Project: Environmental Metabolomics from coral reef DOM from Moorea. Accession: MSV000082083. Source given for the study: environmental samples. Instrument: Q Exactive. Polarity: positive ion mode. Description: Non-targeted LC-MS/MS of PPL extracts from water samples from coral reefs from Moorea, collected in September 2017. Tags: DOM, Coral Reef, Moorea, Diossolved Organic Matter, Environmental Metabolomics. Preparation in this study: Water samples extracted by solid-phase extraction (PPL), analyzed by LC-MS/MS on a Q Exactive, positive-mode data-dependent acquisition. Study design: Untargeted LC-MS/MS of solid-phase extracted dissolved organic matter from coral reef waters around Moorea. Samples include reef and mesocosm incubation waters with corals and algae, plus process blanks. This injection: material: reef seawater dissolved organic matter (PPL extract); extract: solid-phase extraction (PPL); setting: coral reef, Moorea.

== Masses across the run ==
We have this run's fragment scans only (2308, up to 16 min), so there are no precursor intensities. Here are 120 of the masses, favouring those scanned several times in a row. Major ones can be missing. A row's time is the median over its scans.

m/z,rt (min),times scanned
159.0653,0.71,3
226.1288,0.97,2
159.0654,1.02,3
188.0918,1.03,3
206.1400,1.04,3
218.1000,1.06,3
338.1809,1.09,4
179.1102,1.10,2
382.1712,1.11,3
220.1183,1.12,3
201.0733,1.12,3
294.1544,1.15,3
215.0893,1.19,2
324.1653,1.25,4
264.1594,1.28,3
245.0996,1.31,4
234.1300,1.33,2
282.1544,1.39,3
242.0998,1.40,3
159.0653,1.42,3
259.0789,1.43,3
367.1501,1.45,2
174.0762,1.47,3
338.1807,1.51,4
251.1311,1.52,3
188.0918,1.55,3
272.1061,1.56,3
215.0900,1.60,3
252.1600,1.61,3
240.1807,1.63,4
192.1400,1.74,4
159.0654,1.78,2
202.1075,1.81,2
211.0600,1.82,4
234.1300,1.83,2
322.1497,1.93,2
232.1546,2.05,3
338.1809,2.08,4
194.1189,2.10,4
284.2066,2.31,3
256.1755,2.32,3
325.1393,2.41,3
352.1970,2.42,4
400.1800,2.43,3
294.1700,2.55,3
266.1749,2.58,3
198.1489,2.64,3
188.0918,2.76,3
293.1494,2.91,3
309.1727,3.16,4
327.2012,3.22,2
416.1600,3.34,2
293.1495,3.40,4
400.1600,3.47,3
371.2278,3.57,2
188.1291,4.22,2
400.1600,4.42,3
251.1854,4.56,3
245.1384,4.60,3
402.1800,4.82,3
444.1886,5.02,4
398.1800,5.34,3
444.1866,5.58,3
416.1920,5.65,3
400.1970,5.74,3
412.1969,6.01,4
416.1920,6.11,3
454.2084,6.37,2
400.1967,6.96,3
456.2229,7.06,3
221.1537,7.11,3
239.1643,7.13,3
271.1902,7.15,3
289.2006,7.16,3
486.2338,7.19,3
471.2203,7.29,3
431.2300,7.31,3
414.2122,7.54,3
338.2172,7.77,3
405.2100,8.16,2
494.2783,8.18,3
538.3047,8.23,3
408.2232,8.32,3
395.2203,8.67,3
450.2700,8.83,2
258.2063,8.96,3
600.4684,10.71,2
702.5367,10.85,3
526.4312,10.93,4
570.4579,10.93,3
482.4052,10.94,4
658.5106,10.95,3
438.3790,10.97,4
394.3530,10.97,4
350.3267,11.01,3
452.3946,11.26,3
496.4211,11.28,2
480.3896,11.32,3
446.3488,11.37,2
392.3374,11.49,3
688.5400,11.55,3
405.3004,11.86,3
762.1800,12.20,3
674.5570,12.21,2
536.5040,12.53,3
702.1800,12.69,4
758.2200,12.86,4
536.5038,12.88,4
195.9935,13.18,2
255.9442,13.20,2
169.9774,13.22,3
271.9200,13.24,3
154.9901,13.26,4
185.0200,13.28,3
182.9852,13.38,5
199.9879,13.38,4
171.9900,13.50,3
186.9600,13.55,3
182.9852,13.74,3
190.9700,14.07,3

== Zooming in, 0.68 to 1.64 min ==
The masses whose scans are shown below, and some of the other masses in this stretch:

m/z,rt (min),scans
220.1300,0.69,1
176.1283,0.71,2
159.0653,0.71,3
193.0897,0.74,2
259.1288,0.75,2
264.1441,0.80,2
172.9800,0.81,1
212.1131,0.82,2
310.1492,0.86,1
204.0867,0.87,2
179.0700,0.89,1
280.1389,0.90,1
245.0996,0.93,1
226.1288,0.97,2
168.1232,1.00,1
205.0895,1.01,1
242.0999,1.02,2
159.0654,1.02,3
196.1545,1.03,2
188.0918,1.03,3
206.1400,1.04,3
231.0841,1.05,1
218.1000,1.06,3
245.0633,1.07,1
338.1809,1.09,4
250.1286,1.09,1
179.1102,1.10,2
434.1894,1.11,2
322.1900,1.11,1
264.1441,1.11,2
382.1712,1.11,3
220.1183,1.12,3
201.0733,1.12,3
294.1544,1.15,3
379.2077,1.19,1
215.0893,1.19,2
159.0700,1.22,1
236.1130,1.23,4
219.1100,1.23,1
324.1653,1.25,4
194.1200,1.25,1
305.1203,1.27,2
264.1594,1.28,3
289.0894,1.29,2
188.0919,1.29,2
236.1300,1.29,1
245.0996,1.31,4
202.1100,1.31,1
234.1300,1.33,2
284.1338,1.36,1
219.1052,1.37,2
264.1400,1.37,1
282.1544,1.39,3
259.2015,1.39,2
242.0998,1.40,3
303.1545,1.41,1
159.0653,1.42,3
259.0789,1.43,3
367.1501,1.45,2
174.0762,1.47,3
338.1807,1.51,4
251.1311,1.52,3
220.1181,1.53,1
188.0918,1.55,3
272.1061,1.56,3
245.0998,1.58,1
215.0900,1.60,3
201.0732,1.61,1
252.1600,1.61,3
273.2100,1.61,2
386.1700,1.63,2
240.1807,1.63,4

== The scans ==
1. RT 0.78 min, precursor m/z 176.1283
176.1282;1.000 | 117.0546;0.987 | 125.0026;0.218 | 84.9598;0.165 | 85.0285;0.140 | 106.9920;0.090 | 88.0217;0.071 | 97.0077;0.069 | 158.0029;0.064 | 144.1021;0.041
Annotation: Ion formula C8H18NO3+; adduct and structure open. (p = 0.93).
Peaks:
  m/z 176.1282 C8H18NO3+ precursor
  m/z 144.1021 C7H14NO2+ (loss of CH4O)
  m/z 117.0546 C5H9O3+ (loss of C3H9N)
  m/z 85.0285 C4H5O2+

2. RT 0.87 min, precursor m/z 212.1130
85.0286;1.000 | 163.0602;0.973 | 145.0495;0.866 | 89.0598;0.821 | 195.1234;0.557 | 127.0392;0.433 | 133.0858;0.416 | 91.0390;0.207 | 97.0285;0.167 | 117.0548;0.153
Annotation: C7H18NO6+; most likely C7H14O6 as [M+NH4]+. No structure assigned. (p = 0.93).
Peaks:
  m/z 163.0602 C6H11O5+
  m/z 145.0495 C6H9O4+
  m/z 133.0858 C6H13O3+ (loss of CH5NO3)
  m/z 127.0392 C6H7O3+
  m/z 117.0548 C5H9O3+
  m/z 97.0285 C5H5O2+
  m/z 91.0390 C3H7O3+ (loss of C4H11NO3)
  m/z 89.0598 C4H9O2+ (loss of C3H9NO4)
  m/z 85.0286 C4H5O2+

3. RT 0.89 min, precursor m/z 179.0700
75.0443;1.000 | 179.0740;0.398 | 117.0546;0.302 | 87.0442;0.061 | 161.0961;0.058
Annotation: Ion formula probably C10H11O3+. This ion alone may not settle the call. (p = 0.62).
Peaks:
  m/z 87.0442 C4H7O2+ (loss of C6H4O)
  m/z 75.0443 C3H7O2+ (loss of C7H4O)

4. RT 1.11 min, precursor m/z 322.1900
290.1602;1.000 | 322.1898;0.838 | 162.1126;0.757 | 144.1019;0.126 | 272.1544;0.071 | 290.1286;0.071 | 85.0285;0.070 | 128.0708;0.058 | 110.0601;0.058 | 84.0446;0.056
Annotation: Low-mass fragments fit 162.1126 C7H16NO3+, 144.1019 C7H14NO2+, 128.0708 C6H10NO2+, 110.0601 C6H8NO+, 85.0285 C4H5O2+, 84.0446 C4H6NO+.

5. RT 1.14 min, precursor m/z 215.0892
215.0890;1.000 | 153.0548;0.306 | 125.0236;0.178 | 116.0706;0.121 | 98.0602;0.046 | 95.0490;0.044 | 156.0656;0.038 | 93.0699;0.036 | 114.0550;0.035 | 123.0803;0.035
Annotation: Ion formula probably C8H16NaO5+.

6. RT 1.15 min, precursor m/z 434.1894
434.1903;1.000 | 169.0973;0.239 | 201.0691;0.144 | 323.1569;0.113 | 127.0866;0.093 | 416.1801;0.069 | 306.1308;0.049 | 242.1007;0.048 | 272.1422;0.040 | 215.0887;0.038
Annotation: C17H32N5O4S2+; most likely C17H31N5O4S2 as [M+H]+. No structure assigned. (p = 0.85). Likely class: Carboxylic acids and derivatives.
Peaks:
  m/z 434.1903 C17H32N5O4S2+ precursor
  m/z 416.1801 C17H30N5O3S2+ (loss of H2O)
  m/z 323.1569 C12H27N4O2S2+ (loss of C5H5NO2)
  m/z 306.1308 C12H24N3O2S2+ (loss of C5H8N2O2)
  m/z 272.1422 C12H22N3O2S+ (loss of C5H10N2O2S)
  m/z 242.1007 C15H16NS+
  m/z 215.0887 C14H15S+
  m/z 169.0973 C8H13N2O2+
  m/z 127.0866 C6H11N2O+

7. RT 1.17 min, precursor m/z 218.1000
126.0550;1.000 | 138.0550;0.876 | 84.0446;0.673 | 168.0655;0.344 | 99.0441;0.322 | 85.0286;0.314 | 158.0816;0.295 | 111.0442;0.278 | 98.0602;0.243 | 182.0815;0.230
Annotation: C9H16NO5+; most likely C9H15NO5 as [M+H]+. No structure assigned. (p = 0.77).
Peaks:
  m/z 182.0815 C9H12NO3+ (loss of 2 H2O)
  m/z 168.0655 C8H10NO3+
  m/z 158.0816 C7H12NO3+ (loss of C2H4O2)
  m/z 138.0550 C7H8NO2+
  m/z 126.0550 C6H8NO2+ (loss of C3H8O3)
  m/z 111.0442 C6H7O2+ (loss of C3H9NO3)
  m/z 99.0441 C5H7O2+ (loss of C4H9NO3)
  m/z 98.0602 C5H8NO+ (loss of C4H8O4)
  m/z 85.0286 C4H5O2+ (loss of C5H11NO3)
  m/z 84.0446 C4H6NO+ (loss of C5H10O4)

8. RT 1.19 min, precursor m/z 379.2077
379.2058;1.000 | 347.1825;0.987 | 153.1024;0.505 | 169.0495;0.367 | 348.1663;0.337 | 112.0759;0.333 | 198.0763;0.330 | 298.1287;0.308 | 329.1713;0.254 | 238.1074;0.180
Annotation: Ion formula C16H31N2O8+; adduct and structure open. This ion alone may not settle the call. (p = 0.90).
Peaks:
  m/z 379.2058 C16H31N2O8+ precursor
  m/z 348.1663 C15H26NO8+ (loss of CH5N)
  m/z 347.1825 C15H27N2O7+ (loss of CH4O)
  m/z 329.1713 C15H25N2O6+
  m/z 298.1287 C14H20NO6+
  m/z 198.0763 C9H12NO4+
  m/z 169.0495 C8H9O4+
  m/z 153.1024 C8H13N2O+
  m/z 112.0759 C6H10NO+

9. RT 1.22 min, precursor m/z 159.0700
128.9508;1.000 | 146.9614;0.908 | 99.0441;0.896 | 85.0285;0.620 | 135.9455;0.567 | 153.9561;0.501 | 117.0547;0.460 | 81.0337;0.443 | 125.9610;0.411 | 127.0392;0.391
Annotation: Reads as inorganic or metal-containing ion. This scan alone may not settle the call. (p = 0.78)

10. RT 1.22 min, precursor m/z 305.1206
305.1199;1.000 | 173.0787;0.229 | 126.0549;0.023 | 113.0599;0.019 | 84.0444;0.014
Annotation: Ranked ion formulas (unconfirmed): C11H22NaO8+ 0.08. Neutral losses: C5H8O4 to 173.0787. Low-mass fragments fit 126.0549 C6H8NO2+, 113.0599 C6H9O2+, 84.0444 C4H6NO+.

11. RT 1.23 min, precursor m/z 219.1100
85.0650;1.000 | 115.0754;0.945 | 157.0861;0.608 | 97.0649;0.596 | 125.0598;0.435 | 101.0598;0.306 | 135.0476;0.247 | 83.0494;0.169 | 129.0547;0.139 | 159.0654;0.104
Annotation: Low-mass fragments fit 159.0654 C7H11O4+, 157.0861 C8H13O3+, 125.0598 C7H9O2+, 115.0754 C6H11O2+, 101.0598 C5H9O2+, 97.0649 C6H9O+, 85.0650 C5H9O+, 83.0494 C5H7O+.

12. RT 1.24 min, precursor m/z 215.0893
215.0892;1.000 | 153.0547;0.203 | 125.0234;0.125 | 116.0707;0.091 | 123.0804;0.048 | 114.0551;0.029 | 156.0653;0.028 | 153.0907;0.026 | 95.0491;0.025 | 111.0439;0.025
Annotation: Ion formula probably C8H16NaO5+.

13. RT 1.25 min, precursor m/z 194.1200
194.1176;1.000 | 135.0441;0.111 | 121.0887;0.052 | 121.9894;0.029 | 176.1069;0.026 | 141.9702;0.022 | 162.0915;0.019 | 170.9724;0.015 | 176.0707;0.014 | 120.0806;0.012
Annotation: C11H16NO2+; most likely C11H15NO2 as [M+H]+. No structure assigned. (p = 0.88).
Peaks:
  m/z 194.1176 C11H16NO2+ precursor
  m/z 176.1069 C11H14NO+ (loss of H2O)
  m/z 162.0915 C10H12NO+ (loss of CH4O)
  m/z 135.0441 C8H7O2+ (loss of C3H9N)
  m/z 121.0887 C8H11N+•
  m/z 120.0806 C8H10N+ (loss of C3H6O2)

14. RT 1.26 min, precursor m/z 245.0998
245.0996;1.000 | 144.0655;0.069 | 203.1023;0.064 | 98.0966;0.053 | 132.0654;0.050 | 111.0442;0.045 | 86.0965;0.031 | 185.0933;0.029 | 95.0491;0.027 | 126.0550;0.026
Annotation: Low-mass fragments fit 126.0550 C6H8NO2+, 98.0966 C6H12N+, 95.0491 C6H7O+, 86.0965 C5H12N+. Possible markers: 86.0965 (leucine or isoleucine immonium).

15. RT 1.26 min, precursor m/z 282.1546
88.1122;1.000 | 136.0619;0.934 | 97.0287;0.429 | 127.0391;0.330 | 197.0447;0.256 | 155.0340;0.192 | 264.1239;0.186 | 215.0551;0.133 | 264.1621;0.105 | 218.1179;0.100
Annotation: Ion formula probably C11H24NO7+. (p = 0.53).
Peaks:
  m/z 155.0340 C7H7O4+
  m/z 127.0391 C6H7O3+
  m/z 97.0287 C5H5O2+
  m/z 88.1122 C5H14N+ (loss of C6H10O7)

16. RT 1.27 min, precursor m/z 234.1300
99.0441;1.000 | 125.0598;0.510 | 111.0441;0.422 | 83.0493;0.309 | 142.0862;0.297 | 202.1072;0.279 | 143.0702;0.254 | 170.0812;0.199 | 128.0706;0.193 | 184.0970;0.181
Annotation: Not annotated.

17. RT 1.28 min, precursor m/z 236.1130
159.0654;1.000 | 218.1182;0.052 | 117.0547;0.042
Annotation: Likely triacetin, CC(=O)OCC(COC(C)=O)OC(C)=O (C9H14O6, [M+NH4]+). (p = 0.80).
Peaks:
  m/z 159.0654 C7H11O4+ (loss of C2H7NO2)
  m/z 117.0547 C5H9O3+ (loss of C4H9NO3)
Candidates for C9H14O6 [M+NH4]+, with the chance of each:
  0.80 triacetin, CC(=O)OCC(COC(C)=O)OC(C)=O
  0.04 1,1-diacetyloxypropan-2-yl acetate, CC(=O)OC(C)C(OC(C)=O)OC(C)=O
  0.16 none of these

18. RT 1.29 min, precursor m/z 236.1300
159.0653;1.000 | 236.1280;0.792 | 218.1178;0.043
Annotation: Ion formula probably C13H18NO3+.

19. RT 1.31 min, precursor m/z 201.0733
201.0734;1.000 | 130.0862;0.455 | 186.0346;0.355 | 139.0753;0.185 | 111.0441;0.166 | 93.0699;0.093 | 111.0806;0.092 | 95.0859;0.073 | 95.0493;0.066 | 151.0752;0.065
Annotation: Ion formula probably C7H14NaO5+.

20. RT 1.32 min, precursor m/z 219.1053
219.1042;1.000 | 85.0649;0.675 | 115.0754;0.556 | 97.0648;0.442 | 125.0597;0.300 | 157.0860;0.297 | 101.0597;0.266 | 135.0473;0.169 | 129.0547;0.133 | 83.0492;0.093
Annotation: Ion formula probably C10H19O3S+. This scan alone may not settle the call. (p = 0.86).
Peaks:
  m/z 219.1042 C10H19O3S+ precursor
  m/z 157.0860 C8H13O3+ (loss of C2H6S)
  m/z 135.0473 C5H11O2S+ (loss of C5H8O)
  m/z 129.0547 C6H9O3+ (loss of C4H10S)
  m/z 125.0597 C7H9O2+
  m/z 115.0754 C6H11O2+ (loss of C4H8OS)
  m/z 101.0597 C5H9O2+ (loss of C5H10OS)
  m/z 97.0648 C6H9O+ (loss of C4H10O2S)
  m/z 85.0649 C5H9O+ (loss of C5H10O2S)
  m/z 83.0492 C5H7O+ (loss of C5H12O2S)

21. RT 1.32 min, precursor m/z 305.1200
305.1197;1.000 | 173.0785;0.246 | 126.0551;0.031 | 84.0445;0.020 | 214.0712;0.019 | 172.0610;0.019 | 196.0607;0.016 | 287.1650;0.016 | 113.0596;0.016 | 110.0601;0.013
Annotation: Neutral losses: C5H8O4 to 173.0785. Low-mass fragments fit 113.0596 C6H9O2+, 84.0445 C4H6NO+.

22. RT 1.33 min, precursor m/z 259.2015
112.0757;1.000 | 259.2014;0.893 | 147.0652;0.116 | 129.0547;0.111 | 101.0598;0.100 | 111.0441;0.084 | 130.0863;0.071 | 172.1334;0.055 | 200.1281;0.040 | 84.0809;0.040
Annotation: Ion formula probably C13H27N2O3+. (p = 0.84).
Peaks:
  m/z 259.2014 C13H27N2O3+ precursor
  m/z 200.1281 C10H18NO3+ (loss of C3H9N)
  m/z 172.1334 C9H18NO2+ (loss of C4H9NO)
  m/z 130.0863 C6H12NO2+ (loss of C7H15NO)
  m/z 129.0547 C6H9O3+ (loss of C7H18N2)
  m/z 112.0757 C6H10NO+ (loss of C7H17NO2)
  m/z 111.0441 C6H7O2+
  m/z 101.0598 C5H9O2+ (loss of C8H18N2O)
  m/z 84.0809 C5H10N+ (loss of C8H17NO3)

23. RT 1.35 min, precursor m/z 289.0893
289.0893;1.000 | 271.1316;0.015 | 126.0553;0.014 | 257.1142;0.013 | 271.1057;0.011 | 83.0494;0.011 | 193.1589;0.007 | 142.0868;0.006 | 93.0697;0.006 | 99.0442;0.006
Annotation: Ion formula C10H18NaO8+; adduct and structure open. This ion alone may not settle the call.

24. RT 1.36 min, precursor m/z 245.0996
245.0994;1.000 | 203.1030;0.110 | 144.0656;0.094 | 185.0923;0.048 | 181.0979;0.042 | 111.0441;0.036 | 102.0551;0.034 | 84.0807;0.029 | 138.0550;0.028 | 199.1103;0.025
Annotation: Low-mass fragments fit 138.0550 C7H8NO2+, 102.0551 C4H8NO2+, 84.0807 C5H10N+. Possible markers: 84.0807 (lysine or pipecolate immonium).

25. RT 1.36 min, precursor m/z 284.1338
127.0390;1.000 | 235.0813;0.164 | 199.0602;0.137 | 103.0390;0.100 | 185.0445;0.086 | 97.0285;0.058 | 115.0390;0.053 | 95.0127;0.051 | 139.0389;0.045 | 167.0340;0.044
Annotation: C10H22NO8+; most likely C10H18O8 as [M+NH4]+. No structure assigned. (p = 0.99). Likely class: Organooxygen compounds.
Peaks:
  m/z 235.0813 C9H15O7+
  m/z 199.0602 C9H11O5+
  m/z 185.0445 C8H9O5+
  m/z 167.0340 C8H7O4+
  m/z 139.0389 C7H7O3+
  m/z 127.0390 C6H7O3+
  m/z 115.0390 C5H7O3+
  m/z 103.0390 C4H7O3+ (loss of C6H15NO5)
  m/z 97.0285 C5H5O2+
  m/z 95.0127 C5H3O2+
Candidates for C10H18O8 [M+NH4]+, with the chance of each:
  0.16 COC(=O)C1(OC)CC(O)C(O)C(C(O)CO)O1 (in silico)
  0.04 COC1(C(=O)O)CC(O)CC(C(O)C(O)CO)O1
  0.80 none of these

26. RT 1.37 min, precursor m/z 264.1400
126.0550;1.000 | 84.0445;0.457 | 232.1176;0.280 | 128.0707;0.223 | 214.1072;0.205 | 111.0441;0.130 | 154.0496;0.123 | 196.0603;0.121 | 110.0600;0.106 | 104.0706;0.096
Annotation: Low-mass fragments fit 110.0600 C6H8NO+, 84.0445 C4H6NO+. Possible markers: 84.0445 (glutamate or glutamine fragment).

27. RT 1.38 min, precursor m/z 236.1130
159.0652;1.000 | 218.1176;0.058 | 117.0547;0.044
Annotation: Likely triacetin, CC(=O)OCC(COC(C)=O)OC(C)=O (C9H14O6, [M+NH4]+). (p = 0.79).
Peaks:
  m/z 159.0652 C7H11O4+ (loss of C2H7NO2)
  m/z 117.0547 C5H9O3+ (loss of C4H9NO3)
Candidates for C9H14O6 [M+NH4]+, with the chance of each:
  0.79 triacetin, CC(=O)OCC(COC(C)=O)OC(C)=O
  0.04 1,1-diacetyloxypropan-2-yl acetate, CC(=O)OC(C)C(OC(C)=O)OC(C)=O
  0.17 none of these

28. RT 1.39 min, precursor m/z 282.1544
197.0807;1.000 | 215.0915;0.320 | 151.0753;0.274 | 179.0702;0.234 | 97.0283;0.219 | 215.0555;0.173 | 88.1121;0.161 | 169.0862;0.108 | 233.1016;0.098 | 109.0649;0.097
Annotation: Ion formula probably C11H24NO7+. (p = 0.76).
Peaks:
  m/z 233.1016 C10H17O6+
  m/z 215.0915 C10H15O5+
  m/z 197.0807 C10H13O4+
  m/z 179.0702 C10H11O3+
  m/z 169.0862 C9H13O3+
  m/z 151.0753 C9H11O2+
  m/z 109.0649 C7H9O+
  m/z 97.0283 C5H5O2+

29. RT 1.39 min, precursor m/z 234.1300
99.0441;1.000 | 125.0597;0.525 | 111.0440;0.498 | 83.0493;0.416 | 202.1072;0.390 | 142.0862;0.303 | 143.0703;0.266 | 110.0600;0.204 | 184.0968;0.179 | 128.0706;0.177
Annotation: Not annotated.

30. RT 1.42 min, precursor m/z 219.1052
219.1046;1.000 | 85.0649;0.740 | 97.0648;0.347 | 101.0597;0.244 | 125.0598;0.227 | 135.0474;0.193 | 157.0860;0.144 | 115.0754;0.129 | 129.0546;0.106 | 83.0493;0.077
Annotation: Ion formula probably C10H19O3S+. This scan alone may not settle the call. (p = 0.86).
Peaks:
  m/z 219.1046 C10H19O3S+ precursor
  m/z 157.0860 C8H13O3+ (loss of C2H6S)
  m/z 135.0474 C5H11O2S+ (loss of C5H8O)
  m/z 129.0546 C6H9O3+ (loss of C4H10S)
  m/z 125.0598 C7H9O2+
  m/z 115.0754 C6H11O2+ (loss of C4H8OS)
  m/z 101.0597 C5H9O2+ (loss of C5H10OS)
  m/z 97.0648 C6H9O+ (loss of C4H10O2S)
  m/z 85.0649 C5H9O+ (loss of C5H10O2S)
  m/z 83.0493 C5H7O+ (loss of C5H12O2S)

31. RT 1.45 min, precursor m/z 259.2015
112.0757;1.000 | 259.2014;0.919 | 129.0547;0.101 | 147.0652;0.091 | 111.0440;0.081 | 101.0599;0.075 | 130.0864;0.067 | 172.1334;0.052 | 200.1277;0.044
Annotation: Ion formula probably C13H27N2O3+. (p = 0.84).
Peaks:
  m/z 259.2014 C13H27N2O3+ precursor
  m/z 200.1277 C10H18NO3+ (loss of C3H9N)
  m/z 172.1334 C9H18NO2+ (loss of C4H9NO)
  m/z 130.0864 C6H12NO2+ (loss of C7H15NO)
  m/z 129.0547 C6H9O3+ (loss of C7H18N2)
  m/z 112.0757 C6H10NO+ (loss of C7H17NO2)
  m/z 111.0440 C6H7O2+
  m/z 101.0599 C5H9O2+ (loss of C8H18N2O)

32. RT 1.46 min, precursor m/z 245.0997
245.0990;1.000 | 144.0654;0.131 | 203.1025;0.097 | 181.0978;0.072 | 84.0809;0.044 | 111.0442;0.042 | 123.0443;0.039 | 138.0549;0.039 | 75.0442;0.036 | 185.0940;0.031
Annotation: Low-mass fragments fit 138.0549 C7H8NO2+, 84.0809 C5H10N+, 75.0442 C3H7O2+. Possible markers: 84.0809 (lysine or pipecolate immonium).

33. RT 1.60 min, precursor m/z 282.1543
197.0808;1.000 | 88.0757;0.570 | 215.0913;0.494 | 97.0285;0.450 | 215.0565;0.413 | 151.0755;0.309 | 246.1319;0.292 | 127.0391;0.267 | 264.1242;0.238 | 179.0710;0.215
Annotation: Ion formula probably C11H24NO7+. (p = 0.76).
Peaks:
  m/z 215.0913 C10H15O5+
  m/z 197.0808 C10H13O4+
  m/z 179.0710 C10H11O3+
  m/z 151.0755 C9H11O2+
  m/z 127.0391 C6H7O3+
  m/z 97.0285 C5H5O2+

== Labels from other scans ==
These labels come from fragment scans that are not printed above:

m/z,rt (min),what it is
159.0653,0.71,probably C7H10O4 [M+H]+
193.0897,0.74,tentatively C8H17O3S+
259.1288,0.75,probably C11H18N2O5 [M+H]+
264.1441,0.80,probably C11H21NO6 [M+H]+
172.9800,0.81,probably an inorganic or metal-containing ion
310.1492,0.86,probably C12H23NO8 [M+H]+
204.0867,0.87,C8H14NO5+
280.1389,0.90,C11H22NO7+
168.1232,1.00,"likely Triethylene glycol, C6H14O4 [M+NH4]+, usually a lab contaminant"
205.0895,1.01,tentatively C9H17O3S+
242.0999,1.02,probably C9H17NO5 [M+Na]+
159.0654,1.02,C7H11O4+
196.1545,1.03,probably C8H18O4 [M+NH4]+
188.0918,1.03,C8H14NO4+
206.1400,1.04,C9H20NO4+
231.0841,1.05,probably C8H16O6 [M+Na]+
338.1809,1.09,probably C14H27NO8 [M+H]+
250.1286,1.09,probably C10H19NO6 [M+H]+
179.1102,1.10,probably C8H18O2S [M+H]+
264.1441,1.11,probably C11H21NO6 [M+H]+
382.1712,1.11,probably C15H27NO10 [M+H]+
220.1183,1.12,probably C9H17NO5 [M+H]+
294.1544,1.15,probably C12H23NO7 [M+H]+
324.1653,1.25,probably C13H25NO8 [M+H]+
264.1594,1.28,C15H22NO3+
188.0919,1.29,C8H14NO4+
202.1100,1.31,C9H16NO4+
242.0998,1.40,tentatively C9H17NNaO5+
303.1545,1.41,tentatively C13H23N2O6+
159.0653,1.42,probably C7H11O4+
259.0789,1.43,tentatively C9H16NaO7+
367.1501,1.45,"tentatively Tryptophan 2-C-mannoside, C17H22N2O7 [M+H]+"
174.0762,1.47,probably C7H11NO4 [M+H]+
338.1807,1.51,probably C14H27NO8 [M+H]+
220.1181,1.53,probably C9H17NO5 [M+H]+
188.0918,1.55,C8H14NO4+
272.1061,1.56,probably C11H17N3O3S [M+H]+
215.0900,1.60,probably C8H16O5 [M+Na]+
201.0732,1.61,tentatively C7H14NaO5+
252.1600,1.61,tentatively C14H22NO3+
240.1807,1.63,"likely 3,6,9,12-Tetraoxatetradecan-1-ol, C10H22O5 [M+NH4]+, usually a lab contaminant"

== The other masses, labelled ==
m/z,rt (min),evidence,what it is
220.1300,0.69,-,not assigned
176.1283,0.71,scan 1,C8H18NO3+
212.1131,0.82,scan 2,probably C7H14O6 [M+NH4]+
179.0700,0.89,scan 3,tentatively C10H11O3+
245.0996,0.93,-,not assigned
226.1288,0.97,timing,probably [M+NH4]+ of the molecule that gives 231.0841 (C8H16O6)
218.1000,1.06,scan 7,probably C9H15NO5 [M+H]+
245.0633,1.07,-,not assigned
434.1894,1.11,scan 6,probably C17H31N5O4S2 [M+H]+
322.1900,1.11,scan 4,not assigned
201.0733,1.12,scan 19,tentatively C7H14NaO5+
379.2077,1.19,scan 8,probably C16H31N2O8+
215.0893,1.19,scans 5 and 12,tentatively C8H16NaO5+
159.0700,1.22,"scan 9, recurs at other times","probably an inorganic or metal-containing ion (perhaps background, or a peak's tail)"
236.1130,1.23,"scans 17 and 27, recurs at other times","likely triacetin, C9H14O6 [M+NH4]+ (perhaps background, or a peak's tail)"
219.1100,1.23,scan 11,not assigned
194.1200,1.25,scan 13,probably C11H15NO2 [M+H]+
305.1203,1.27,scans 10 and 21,not assigned
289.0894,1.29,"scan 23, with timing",probably [M+Na]+ of the molecule that gives 284.1338 (C10H18O8)
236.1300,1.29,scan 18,tentatively C13H18NO3+
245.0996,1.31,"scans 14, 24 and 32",not assigned
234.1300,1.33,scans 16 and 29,not assigned
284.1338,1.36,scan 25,probably C10H18O8 [M+NH4]+
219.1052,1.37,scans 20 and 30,tentatively C10H19O3S+
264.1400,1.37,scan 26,not assigned
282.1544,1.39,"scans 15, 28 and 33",tentatively C11H24NO7+
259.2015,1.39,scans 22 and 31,tentatively C13H27N2O3+
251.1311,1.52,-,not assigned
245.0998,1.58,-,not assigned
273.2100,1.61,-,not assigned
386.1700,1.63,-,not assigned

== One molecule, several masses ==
- At 1.05 min, 2 masses probably come from one molecule, C8H16O6: 231.0841 [M+Na]+ and 226.1288 [M+NH4]+.
- At 1.36 min, 2 masses probably come from one molecule, C10H18O8: 284.1338 [M+NH4]+ and 289.0894 [M+Na]+.